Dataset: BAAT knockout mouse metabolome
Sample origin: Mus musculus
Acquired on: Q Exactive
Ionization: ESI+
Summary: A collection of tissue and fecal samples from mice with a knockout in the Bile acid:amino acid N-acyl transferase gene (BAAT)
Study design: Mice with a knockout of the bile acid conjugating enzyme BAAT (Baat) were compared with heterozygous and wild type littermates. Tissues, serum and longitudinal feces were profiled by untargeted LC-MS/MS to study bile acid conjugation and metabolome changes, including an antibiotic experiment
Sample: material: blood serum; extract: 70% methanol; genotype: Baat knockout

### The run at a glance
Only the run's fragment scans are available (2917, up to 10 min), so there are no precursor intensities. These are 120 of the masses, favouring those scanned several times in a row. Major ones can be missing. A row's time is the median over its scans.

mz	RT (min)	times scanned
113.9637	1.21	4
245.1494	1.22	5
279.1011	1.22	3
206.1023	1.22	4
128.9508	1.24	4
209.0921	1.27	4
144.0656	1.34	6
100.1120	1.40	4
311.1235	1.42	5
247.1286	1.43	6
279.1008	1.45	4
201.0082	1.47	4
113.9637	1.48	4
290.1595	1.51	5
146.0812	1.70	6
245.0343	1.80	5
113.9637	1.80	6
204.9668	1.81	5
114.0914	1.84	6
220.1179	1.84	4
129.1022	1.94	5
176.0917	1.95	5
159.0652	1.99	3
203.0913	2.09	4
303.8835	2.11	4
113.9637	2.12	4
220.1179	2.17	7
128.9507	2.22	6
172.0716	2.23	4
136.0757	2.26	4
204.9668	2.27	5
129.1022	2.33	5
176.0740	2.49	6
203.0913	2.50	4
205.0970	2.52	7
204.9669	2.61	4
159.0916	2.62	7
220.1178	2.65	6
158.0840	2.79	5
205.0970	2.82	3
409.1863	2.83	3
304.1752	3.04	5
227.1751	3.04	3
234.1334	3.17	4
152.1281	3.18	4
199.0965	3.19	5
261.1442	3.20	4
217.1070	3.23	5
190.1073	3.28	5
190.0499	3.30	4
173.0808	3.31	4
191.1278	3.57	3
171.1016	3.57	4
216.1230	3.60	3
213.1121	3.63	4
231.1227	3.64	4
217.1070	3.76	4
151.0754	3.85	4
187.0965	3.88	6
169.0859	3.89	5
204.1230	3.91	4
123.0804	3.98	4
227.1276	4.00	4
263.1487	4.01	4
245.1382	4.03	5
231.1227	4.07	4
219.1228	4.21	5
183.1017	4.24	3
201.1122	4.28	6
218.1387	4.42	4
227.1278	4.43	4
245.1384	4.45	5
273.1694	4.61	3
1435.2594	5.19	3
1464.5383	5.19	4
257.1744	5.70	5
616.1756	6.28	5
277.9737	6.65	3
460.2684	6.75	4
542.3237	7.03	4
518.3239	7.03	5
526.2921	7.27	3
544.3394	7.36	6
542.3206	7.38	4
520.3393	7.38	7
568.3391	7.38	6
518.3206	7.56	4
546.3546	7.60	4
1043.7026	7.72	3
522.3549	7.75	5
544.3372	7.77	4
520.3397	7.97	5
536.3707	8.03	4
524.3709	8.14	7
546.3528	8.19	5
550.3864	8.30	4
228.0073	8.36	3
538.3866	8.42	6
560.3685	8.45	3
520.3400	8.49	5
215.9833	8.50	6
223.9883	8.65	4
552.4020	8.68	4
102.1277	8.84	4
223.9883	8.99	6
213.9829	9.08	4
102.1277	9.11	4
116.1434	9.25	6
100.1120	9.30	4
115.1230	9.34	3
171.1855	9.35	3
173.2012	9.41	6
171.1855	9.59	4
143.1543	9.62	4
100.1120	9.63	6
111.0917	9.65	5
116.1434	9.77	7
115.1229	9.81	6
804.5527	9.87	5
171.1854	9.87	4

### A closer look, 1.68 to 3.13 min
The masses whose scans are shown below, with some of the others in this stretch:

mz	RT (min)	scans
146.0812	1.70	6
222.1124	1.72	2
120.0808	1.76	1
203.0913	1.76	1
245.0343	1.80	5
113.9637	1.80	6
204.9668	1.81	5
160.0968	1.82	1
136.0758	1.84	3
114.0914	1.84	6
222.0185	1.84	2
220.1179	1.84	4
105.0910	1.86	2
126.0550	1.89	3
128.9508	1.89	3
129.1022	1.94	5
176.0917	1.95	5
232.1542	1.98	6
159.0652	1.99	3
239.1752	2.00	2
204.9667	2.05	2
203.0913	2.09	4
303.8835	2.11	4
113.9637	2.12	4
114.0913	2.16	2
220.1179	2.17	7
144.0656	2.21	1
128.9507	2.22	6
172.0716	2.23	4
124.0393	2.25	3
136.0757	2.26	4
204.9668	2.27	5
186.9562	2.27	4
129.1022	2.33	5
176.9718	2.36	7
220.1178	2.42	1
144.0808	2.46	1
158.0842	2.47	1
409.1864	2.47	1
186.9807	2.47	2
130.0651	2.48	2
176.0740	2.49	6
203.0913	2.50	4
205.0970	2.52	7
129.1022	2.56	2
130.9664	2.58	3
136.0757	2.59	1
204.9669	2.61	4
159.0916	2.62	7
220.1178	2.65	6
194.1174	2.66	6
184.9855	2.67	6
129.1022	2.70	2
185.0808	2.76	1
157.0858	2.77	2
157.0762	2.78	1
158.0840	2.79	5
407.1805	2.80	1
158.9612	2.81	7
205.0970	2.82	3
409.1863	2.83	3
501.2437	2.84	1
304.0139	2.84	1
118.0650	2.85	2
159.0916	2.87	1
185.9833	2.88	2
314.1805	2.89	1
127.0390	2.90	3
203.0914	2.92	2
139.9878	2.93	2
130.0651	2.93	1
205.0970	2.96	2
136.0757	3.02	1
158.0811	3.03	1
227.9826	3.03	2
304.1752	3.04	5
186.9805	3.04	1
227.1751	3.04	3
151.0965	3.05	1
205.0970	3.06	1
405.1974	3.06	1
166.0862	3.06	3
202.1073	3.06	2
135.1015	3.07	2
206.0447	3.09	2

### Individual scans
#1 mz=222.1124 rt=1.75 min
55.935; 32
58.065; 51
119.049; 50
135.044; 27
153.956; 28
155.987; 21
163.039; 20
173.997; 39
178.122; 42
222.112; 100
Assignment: Composition C12H16NO3+; not identified further.
Annotated peaks:
m/z 58.065 C3H8N+ (C9H8O3 lost)
m/z 119.049 C8H7O+ (C4H9NO2 lost)
m/z 135.044 C8H7O2+ (C4H9NO lost)
m/z 163.039 C9H7O3+ (C3H9N lost)
m/z 178.122 C11H16NO+ (CO2 lost)
m/z 222.112 C12H16NO3+ precursor

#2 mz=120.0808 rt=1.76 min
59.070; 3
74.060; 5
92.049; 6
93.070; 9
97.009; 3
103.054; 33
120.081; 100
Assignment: Composition C8H10N+; not identified further.
Annotated peaks:
m/z 92.049 C6H6N+ (C2H4 lost)
m/z 93.070 C7H9+ (HCN lost)
m/z 103.054 C8H7+ (NH3 lost)
m/z 120.081 C8H10N+ precursor

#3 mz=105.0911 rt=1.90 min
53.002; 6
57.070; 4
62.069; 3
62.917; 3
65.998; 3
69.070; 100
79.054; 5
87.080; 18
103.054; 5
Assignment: Ion C5H13O2+, likely [M+H]+ of C5H12O2; structure open.
Annotated peaks:
m/z 69.070 C5H9+ (2 H2O lost)
m/z 87.080 C5H11O+ (H2O lost)

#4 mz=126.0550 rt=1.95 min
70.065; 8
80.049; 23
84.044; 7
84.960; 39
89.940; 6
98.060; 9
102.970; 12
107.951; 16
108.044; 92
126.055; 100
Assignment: Ion C6H8NO2+, likely [M+H]+ of C6H7NO2; structure open.
Candidates for C6H7NO2 [M+H]+, with the chance of each:
4-aminobenzene-1,3-diol, Nc1ccc(O)cc1O 14%
4-Aminocatechol, Nc1ccc(O)c(O)c1 12%
3-aminobenzene-1,2-diol, Nc1cccc(O)c1O 7%
2-aminobenzene-1,3-diol, Nc1c(O)cccc1O 5%
aminohydroquinone, Nc1cc(O)ccc1O 4%
other 58%
Annotated peaks:
m/z 70.065 C4H8N+ (C2O2 lost)
m/z 80.049 C5H6N+ (CH2O2 lost)
m/z 84.044 C4H6NO+ (C2H2O lost)
m/z 98.060 C5H8NO+ (CO lost)
m/z 108.044 C6H6NO+ (H2O lost)
m/z 126.055 C6H8NO2+ precursor

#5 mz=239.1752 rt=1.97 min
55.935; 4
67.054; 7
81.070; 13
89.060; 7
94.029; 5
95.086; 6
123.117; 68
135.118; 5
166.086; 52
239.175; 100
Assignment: Ion C13H23N2O2+, likely [M+H]+ of C13H22N2O2; structure open.
Candidates for C13H22N2O2 [M+H]+, with the chance of each:
1-(2,2,6,6-tetramethylpiperidin-4-yl)pyrrolidine-2,5-dione, CC1(C)CC(N2C(=O)CCC2=O)CC(C)(C)N1 49%
1-(2,2,6,6-tetramethylpiperidin-4-yl)pyrrolidine-2,4-dione, CC1(C)CC(N2CC(=O)CC2=O)CC(C)(C)N1 12%
3-(2,2,6,6-tetramethylpiperidin-4-yl)pyrrolidine-2,5-dione, CC1(C)CC(C2CC(=O)NC2=O)CC(C)(C)N1 4%
other 35%
Annotated peaks:
m/z 67.054 C5H7+ (C8H16N2O2 lost)
m/z 81.070 C6H9+ (C7H14N2O2 lost)
m/z 94.029 C5H4NO+ (C8H19NO lost)
m/z 123.117 C9H15+ (C4H8N2O2 lost)
m/z 166.086 C9H12NO2+ (C4H11N lost)
m/z 239.175 C13H23N2O2+ precursor

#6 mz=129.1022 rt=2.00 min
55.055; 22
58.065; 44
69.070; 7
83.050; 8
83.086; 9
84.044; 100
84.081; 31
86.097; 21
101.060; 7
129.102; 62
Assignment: Composition C6H13N2O+; not identified further.
Annotated peaks:
m/z 55.055 C4H7+ (C2H6N2O lost)
m/z 58.065 C3H8N+ (C3H5NO lost)
m/z 69.070 C5H9+ (CH4N2O lost)
m/z 83.050 C5H7O+ (CH6N2 lost)
m/z 84.044 C4H6NO+ (C2H7N lost)
m/z 84.081 C5H10N+ (CH3NO lost)
m/z 86.097 C5H12N+ (HNCO lost)
m/z 129.102 C6H13N2O+ precursor

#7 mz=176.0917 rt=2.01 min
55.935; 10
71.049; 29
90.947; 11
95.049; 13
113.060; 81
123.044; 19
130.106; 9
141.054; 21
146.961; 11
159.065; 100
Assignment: Ion C7H14NO4+, likely [M+NH4]+ of C7H10O4; structure open.
Annotated peaks:
m/z 71.049 C4H7O+ (C3H7NO3 lost)
m/z 95.049 C6H7O+
m/z 113.060 C6H9O2+ (CH5NO2 lost)
m/z 123.044 C7H7O2+ (2 H2O + NH3 lost)
m/z 141.054 C7H9O3+ (H2O + NH3 lost)
m/z 159.065 C7H11O4+ (NH3 lost)

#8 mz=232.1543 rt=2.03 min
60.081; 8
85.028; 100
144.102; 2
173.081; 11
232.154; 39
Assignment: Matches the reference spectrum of CAR 4:0: C11H22NO4, ion [M]+. Branching and the place of the chain on the backbone are not determined.
Annotated peaks:
m/z 60.081 C3H10N+ (C8H12O4 lost)
m/z 85.028 C4H5O2+ (C7H17NO2 lost)
m/z 144.102 C7H14NO2+ (C4H8O2 lost)
m/z 173.081 C8H13O4+ (C3H9N lost)
m/z 232.154 C11H22NO4+ precursor

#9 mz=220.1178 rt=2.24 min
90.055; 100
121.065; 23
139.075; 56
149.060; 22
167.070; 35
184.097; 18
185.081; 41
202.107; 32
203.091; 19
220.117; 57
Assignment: Tentatively pantothenic acid, CC(C)(CO)C(O)C(=O)NCCC(=O)O (C9H17NO5, [M+H]+).
Candidates for C9H17NO5 [M+H]+, with the chance of each:
pantothenic acid, CC(C)(CO)C(O)C(=O)NCCC(=O)O 59%
CC(C)(CO)C(O)C(=O)OCCC(N)=O 13%
4-(3-aminopropanoyloxy)-2-hydroxy-3,3-dimethylbutanoic acid, CC(C)(COC(=O)CCN)C(O)C(=O)O 5%
3-[(2,4-dihydroxy-4-methylpentanoyl)amino]propanoic acid, CC(C)(O)CC(O)C(=O)NCCC(=O)O 4%
other 19%
Annotated peaks:
m/z 90.055 C3H8NO2+ (C6H10O3 lost)
m/z 121.065 C8H9O+
m/z 139.075 C8H11O2+
m/z 149.060 C9H9O2+
m/z 167.070 C9H11O3+ (2 H2O + NH3 lost)
m/z 184.097 C9H14NO3+ (2 H2O lost)
m/z 185.081 C9H13O4+ (H2O + NH3 lost)
m/z 202.107 C9H16NO4+ (H2O lost)
m/z 203.091 C9H15O5+ (NH3 lost)
m/z 220.117 C9H18NO5+ precursor

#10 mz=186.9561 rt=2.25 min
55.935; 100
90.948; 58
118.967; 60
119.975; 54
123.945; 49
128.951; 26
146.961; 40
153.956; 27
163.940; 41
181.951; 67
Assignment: Reads as inorganic or metal-containing ion.

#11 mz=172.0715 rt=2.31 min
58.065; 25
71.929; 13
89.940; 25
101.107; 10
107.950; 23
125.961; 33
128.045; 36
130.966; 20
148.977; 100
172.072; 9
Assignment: Composition C6H10N3O3+; not identified further. Much of the strong signal is not assigned to this ion.

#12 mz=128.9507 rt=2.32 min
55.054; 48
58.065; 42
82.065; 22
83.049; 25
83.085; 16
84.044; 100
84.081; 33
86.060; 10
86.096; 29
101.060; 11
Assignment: Unassigned.

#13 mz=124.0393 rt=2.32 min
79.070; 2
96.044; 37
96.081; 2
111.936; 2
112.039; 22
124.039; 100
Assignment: Ion C6H6NO2+, likely [M+H]+ of C6H5NO2; structure open.
Annotated peaks:
m/z 96.044 C5H6NO+ (CO lost)
m/z 124.039 C6H6NO2+ precursor

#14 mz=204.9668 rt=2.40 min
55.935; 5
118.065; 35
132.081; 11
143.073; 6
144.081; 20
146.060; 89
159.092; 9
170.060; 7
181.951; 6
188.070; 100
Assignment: Reads as inorganic or metal-containing ion. This scan alone may not settle the call.

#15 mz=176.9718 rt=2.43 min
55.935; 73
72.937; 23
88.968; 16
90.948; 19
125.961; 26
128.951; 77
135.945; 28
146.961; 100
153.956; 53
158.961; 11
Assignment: Reads as inorganic or metal-containing ion.

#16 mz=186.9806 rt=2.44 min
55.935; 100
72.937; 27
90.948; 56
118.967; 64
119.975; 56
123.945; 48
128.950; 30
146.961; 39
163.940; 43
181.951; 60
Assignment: Reads as inorganic or metal-containing ion.

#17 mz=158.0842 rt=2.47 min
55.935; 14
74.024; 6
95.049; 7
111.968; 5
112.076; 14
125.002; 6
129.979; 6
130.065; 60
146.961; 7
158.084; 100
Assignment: Low-mass fragments fit 130.065 C9H8N+. Often a marker: 130.065 (indole methylene); isomers are possible.

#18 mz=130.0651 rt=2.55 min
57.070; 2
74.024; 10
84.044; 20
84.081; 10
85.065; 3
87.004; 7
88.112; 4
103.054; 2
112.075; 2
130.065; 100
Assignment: Ion formula probably C9H8N+. This spectrum alone may not be enough to confirm it.

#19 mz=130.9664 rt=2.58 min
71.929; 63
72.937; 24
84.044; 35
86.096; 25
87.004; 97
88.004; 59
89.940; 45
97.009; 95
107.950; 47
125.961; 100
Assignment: Reads as iron adduct ion (FeC2H5NO2+).

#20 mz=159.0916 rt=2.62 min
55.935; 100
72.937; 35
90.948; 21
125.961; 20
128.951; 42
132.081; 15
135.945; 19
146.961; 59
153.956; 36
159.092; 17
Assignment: Reads as inorganic or metal-containing ion.

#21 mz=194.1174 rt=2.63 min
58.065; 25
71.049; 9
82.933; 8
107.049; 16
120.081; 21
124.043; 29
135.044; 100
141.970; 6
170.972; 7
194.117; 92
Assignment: Tentatively (4-carboxyphenyl)methyl-trimethylazanium, C[N+](C)(C)Cc1ccc(C(=O)O)cc1 (C11H16NO2, [M]+).
Candidates for C11H16NO2 [M]+, with the chance of each:
(4-carboxyphenyl)methyl-trimethylazanium, C[N+](C)(C)Cc1ccc(C(=O)O)cc1 53%
(3-carboxyphenyl)methyl-trimethylazanium, C[N+](C)(C)Cc1cccc(C(=O)O)c1 6%
other 41%
Annotated peaks:
m/z 58.065 C3H8N+ (C8H8O2 lost)
m/z 71.049 C4H7O+ (C7H9NO lost)
m/z 107.049 C7H7O+ (C4H9NO lost)
m/z 120.081 C8H10N+ (C3H6O2 lost)
m/z 135.044 C8H7O2+ (C3H9N lost)
m/z 194.117 C11H16NO2+ precursor

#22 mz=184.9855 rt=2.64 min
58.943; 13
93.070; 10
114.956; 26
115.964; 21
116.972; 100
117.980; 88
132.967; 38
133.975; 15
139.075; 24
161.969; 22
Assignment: Reads as inorganic or metal-containing ion.

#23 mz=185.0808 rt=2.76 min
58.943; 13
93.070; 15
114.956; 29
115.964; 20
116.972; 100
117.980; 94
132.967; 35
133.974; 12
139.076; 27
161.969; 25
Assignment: Composition C9H13O4+; not identified further. This ion alone may not settle the call. Much of the strong signal is not assigned to this ion.

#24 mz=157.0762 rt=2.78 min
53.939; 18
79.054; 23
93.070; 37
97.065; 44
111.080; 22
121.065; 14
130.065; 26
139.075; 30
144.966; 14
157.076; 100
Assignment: Ion formula probably C10H9N2+. May be an in-source fragment.

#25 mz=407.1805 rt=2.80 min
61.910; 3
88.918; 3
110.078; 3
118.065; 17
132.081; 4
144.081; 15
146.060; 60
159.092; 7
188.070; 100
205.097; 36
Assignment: Ion C20H27N2O7+, likely [M+H]+ of C20H26N2O7; structure open.
Annotated peaks:
m/z 118.065 C8H8N+
m/z 132.081 C9H10N+
m/z 144.081 C10H10N+
m/z 146.060 C9H8NO+
m/z 159.092 C10H11N2+
m/z 188.070 C11H10NO2+
m/z 205.097 C11H13N2O2+

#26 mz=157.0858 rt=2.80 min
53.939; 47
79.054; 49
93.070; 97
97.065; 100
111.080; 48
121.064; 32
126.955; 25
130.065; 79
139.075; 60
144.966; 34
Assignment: Ion C8H13O3+, likely [M+H]+ of C8H12O3; structure open.
Annotated peaks:
m/z 79.054 C6H7+ (C2H6O3 lost)
m/z 93.070 C7H9+ (CH2O2 + H2O lost)
m/z 97.065 C6H9O+ (C2H4O2 lost)
m/z 111.080 C7H11O+ (CH2O2 lost)
m/z 121.064 C8H9O+ (2 H2O lost)
m/z 139.075 C8H11O2+ (H2O lost)

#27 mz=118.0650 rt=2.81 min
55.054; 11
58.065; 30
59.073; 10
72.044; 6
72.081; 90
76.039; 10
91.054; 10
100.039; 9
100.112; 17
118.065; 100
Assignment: Composition C8H8N+; not identified further.

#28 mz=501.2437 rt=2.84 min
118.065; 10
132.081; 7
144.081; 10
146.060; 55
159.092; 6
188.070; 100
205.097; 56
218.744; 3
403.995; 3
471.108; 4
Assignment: Ranked ion formulas (unconfirmed): C23H37N2O10+, score 0.70. If C23H37N2O10+: fragment formulas: 205.097 C11H13N2O2+, 188.070 C11H10NO2+, 159.092 C10H11N2+, 146.060 C9H8NO+, 144.081 C10H10N+, 132.081 C9H10N+, 118.065 C8H8N+.

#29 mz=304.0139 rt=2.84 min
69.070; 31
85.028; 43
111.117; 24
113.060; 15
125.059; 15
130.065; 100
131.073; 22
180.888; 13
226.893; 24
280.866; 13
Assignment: Low-mass fragments fit 113.060 C6H9O2+, 85.028 C4H5O2+, 69.070 C5H9+. Ranked ion formulas (unconfirmed): C12H12Cl2NO4+, score 0.29.

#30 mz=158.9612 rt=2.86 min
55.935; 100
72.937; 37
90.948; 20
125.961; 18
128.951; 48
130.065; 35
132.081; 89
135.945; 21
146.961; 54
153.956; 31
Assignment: Reads as inorganic or metal-containing ion.

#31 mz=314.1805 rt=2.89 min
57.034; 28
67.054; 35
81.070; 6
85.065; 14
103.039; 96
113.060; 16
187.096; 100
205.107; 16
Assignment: Formula C12H24O8 ([M+NH4]+), rings plus double bonds: 1. No structure assigned.
Annotated peaks:
m/z 57.034 C3H5O+
m/z 67.054 C5H7+
m/z 81.070 C6H9+
m/z 85.065 C5H9O+
m/z 103.039 C4H7O3+
m/z 113.060 C6H9O2+
m/z 187.096 C9H15O4+
m/z 205.107 C9H17O5+

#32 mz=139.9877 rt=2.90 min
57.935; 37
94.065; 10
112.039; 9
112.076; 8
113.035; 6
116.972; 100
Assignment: Reads as inorganic or metal-containing ion. This scan alone may not settle the call.

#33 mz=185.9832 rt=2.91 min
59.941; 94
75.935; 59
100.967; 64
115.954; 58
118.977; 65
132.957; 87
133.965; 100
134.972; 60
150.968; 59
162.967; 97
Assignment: Reads as inorganic or metal-containing ion.

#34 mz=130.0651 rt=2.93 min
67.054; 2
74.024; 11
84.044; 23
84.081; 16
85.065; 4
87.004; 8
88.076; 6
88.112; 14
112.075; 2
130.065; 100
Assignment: Ion formula probably C9H8N+. This spectrum alone may not be enough to confirm it.

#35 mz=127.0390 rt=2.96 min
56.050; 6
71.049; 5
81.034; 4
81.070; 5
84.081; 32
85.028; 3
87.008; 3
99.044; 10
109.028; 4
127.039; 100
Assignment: Precursor loses H2O to 109.028, CO to 99.044, CH2O2 to 81.034. Low-mass fragments fit 109.028 C6H5O2+, 99.044 C5H7O2+, 87.008 C3H3O3+, 85.028 C4H5O2+, 81.034 C5H5O+, 71.049 C4H7O+.

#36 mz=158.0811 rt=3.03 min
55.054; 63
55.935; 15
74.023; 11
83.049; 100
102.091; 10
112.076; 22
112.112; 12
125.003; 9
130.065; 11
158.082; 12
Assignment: Ion C7H12NO3+, likely [M+H]+ of C7H11NO3; structure open.
Candidates for C7H11NO3 [M+H]+, with the chance of each:
CC(C)=CC(=O)NCC(=O)O 6%
Tiglylglycine, CC=C(C)C(=O)NCC(=O)O 4%
other 90%
Annotated peaks:
m/z 55.054 C4H7+ (C3H5NO3 lost)
m/z 74.023 C2H4NO2+ (C5H8O lost)
m/z 83.049 C5H7O+ (C2H5NO2 lost)
m/z 102.091 C5H12NO+ (C2O2 lost)
m/z 112.076 C6H10NO+ (CH2O2 lost)
m/z 158.082 C7H12NO3+ precursor

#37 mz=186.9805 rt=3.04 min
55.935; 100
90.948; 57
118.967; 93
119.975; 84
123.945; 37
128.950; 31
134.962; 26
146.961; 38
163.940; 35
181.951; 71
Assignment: Reads as inorganic or metal-containing ion.

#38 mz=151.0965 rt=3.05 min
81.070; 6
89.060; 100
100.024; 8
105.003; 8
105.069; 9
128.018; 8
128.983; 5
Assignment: Tentatively Triethylene glycol, OCCOCCOCCO (C6H14O4, [M+H]+).
Candidates for C6H14O4 [M+H]+, with the chance of each:
Triethylene glycol, OCCOCCOCCO 52%
other 48%
Annotated peaks:
m/z 89.060 C4H9O2+ (C2H6O2 lost)

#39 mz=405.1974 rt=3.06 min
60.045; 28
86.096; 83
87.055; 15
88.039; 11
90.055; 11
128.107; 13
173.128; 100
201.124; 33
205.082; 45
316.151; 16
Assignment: Ion C16H29N4O8+, likely [M+H]+ of C16H28N4O8; structure open.
Candidates for C16H28N4O8 [M+H]+, with the chance of each:
CC(C)CC(NC(=O)C(N)CO)C(=O)NC(CC(=O)O)C(=O)NC(C)C(=O)O (in silico) 17%
other 83%
Annotated peaks:
m/z 60.045 C2H6NO+
m/z 86.096 C5H12N+
m/z 87.055 C3H7N2O+
m/z 88.039 C3H6NO2+
m/z 90.055 C3H8NO2+
m/z 128.107 C7H14NO+
m/z 173.128 C8H17N2O2+
m/z 201.124 C9H17N2O3+
m/z 205.082 C7H13N2O5+

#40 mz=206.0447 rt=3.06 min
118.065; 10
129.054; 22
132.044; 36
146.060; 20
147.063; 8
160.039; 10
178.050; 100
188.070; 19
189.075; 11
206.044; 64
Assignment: Tentatively xanthurenic acid, O=C(O)c1cc(O)c2cccc(O)c2n1 (C10H7NO4, [M+H]+).
Candidates for C10H7NO4 [M+H]+, with the chance of each:
xanthurenic acid, O=C(O)c1cc(O)c2cccc(O)c2n1 60%
other 40%
Annotated peaks:
m/z 118.065 C8H8N+ (C2O4 lost)
m/z 132.044 C8H6NO+ (C2H2O3 lost)
m/z 160.039 C9H6NO2+ (CH2O2 lost)
m/z 178.050 C9H8NO3+ (CO lost)
m/z 206.044 C10H8NO4+ precursor

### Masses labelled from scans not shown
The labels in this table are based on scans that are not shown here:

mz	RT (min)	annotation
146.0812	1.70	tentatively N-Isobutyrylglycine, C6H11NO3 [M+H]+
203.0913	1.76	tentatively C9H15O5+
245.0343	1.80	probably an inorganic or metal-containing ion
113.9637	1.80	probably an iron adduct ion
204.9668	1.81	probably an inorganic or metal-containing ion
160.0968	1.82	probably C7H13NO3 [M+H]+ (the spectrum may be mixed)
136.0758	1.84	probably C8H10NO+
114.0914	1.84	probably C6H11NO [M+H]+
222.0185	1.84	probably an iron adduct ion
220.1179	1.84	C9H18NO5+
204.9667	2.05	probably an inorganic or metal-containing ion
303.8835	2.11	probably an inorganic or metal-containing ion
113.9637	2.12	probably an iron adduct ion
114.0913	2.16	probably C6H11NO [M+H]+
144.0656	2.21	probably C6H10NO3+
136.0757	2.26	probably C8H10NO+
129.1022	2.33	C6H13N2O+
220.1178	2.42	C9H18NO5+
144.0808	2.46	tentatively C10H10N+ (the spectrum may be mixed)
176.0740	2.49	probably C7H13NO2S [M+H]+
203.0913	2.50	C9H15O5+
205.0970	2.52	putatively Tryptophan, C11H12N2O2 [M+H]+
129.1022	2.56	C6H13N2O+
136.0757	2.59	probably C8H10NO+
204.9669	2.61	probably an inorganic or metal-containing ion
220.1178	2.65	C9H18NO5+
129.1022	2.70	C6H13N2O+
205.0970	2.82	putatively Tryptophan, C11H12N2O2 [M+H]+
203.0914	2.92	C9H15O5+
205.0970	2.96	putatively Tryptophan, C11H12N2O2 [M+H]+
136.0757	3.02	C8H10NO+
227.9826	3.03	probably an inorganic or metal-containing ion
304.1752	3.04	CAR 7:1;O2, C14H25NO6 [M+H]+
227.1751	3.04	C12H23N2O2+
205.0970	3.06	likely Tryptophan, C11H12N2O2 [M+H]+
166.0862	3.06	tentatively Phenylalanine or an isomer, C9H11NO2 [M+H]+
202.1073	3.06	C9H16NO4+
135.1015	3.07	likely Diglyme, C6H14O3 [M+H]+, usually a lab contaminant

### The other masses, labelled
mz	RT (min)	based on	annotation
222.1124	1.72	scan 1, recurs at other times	C12H16NO3+ (perhaps background, or a peak's tail)
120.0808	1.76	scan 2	C8H10N+
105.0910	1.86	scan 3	probably C5H12O2 [M+H]+
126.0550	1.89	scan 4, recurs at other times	probably C6H7NO2 [M+H]+ (perhaps background, or a peak's tail)
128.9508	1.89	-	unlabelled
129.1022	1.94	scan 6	C6H13N2O+
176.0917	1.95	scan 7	probably C7H10O4 [M+NH4]+
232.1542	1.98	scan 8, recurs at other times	putatively CAR 4:0, C11H22NO4 [M]+ (perhaps background, or a peak's tail)
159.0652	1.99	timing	probably [M+H]+ of the molecule that gives 176.0917 (C7H10O4)
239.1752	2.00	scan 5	probably C13H22N2O2 [M+H]+
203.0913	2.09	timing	probably [M+H-NH3]+ of the molecule that gives 220.1179 (tentatively pantothenic acid)
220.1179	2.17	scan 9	tentatively pantothenic acid, C9H17NO5 [M+H]+
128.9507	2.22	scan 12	unlabelled
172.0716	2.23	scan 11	probably C6H10N3O3+ (the spectrum may be mixed)
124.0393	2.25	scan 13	probably C6H5NO2 [M+H]+
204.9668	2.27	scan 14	probably an inorganic or metal-containing ion
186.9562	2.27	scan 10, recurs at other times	probably an inorganic or metal-containing ion (perhaps background, or a peak's tail)
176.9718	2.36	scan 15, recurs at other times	probably an inorganic or metal-containing ion (perhaps background, or a peak's tail)
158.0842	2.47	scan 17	unlabelled
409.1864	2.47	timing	probably [2M+H]+ of the molecule that gives 205.0970 (putatively Tryptophan)
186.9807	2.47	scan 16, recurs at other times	probably an inorganic or metal-containing ion (perhaps background, or a peak's tail)
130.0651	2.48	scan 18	tentatively C9H8N+
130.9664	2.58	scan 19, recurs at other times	probably an iron adduct ion (perhaps background, or a peak's tail)
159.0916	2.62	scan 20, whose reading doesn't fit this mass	unlabelled
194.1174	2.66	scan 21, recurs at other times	tentatively (4-carboxyphenyl)methyl-trimethylazanium, C11H16NO2 [M]+, usually a lab contaminant (perhaps background, or a peak's tail)
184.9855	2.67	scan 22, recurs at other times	probably an inorganic or metal-containing ion (perhaps background, or a peak's tail)
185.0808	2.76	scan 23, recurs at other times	probably C9H13O4+ (the spectrum may be mixed) (perhaps background, or a peak's tail)
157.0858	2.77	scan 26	probably C8H12O3 [M+H]+
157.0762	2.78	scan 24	tentatively C10H9N2+
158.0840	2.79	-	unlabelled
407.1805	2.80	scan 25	probably C20H26N2O7 [M+H]+
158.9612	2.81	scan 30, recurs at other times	probably an inorganic or metal-containing ion (perhaps background, or a peak's tail)
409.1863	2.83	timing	probably [2M+H]+ of the molecule that gives 205.0970 (putatively Tryptophan)
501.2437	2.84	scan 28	unlabelled
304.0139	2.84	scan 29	unlabelled
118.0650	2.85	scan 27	probably C8H8N+
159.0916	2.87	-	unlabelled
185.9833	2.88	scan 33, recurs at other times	probably an inorganic or metal-containing ion (perhaps background, or a peak's tail)
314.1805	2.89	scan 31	probably C12H24O8 [M+NH4]+
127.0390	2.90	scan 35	unlabelled
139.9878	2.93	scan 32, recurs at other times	probably an inorganic or metal-containing ion (perhaps background, or a peak's tail)
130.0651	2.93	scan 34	tentatively C9H8N+
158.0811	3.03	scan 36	probably C7H11NO3 [M+H]+
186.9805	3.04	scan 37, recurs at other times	probably an inorganic or metal-containing ion (perhaps background, or a peak's tail)
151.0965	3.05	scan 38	tentatively Triethylene glycol, C6H14O4 [M+H]+, usually a lab contaminant
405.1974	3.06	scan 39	probably C16H28N4O8 [M+H]+
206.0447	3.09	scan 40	tentatively xanthurenic acid, C10H7NO4 [M+H]+

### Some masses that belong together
- At 1.95 min, 2 masses probably come from one molecule, C7H10O4: 176.0917 [M+NH4]+ and 159.0652 [M+H]+.
- At 2.17 min, 2 masses probably come from one molecule, tentatively pantothenic acid (C9H17NO5): 220.1179 [M+H]+ and 203.0913 [M+H-NH3]+.
- At 2.52 min, 2 masses probably come from one molecule, putatively Tryptophan (C11H12N2O2): 205.0970 [M+H]+ and 409.1864 [2M+H]+.
- At 2.82 min, 2 masses probably come from one molecule, putatively Tryptophan (C11H12N2O2): 205.0970 [M+H]+ and 409.1863 [2M+H]+.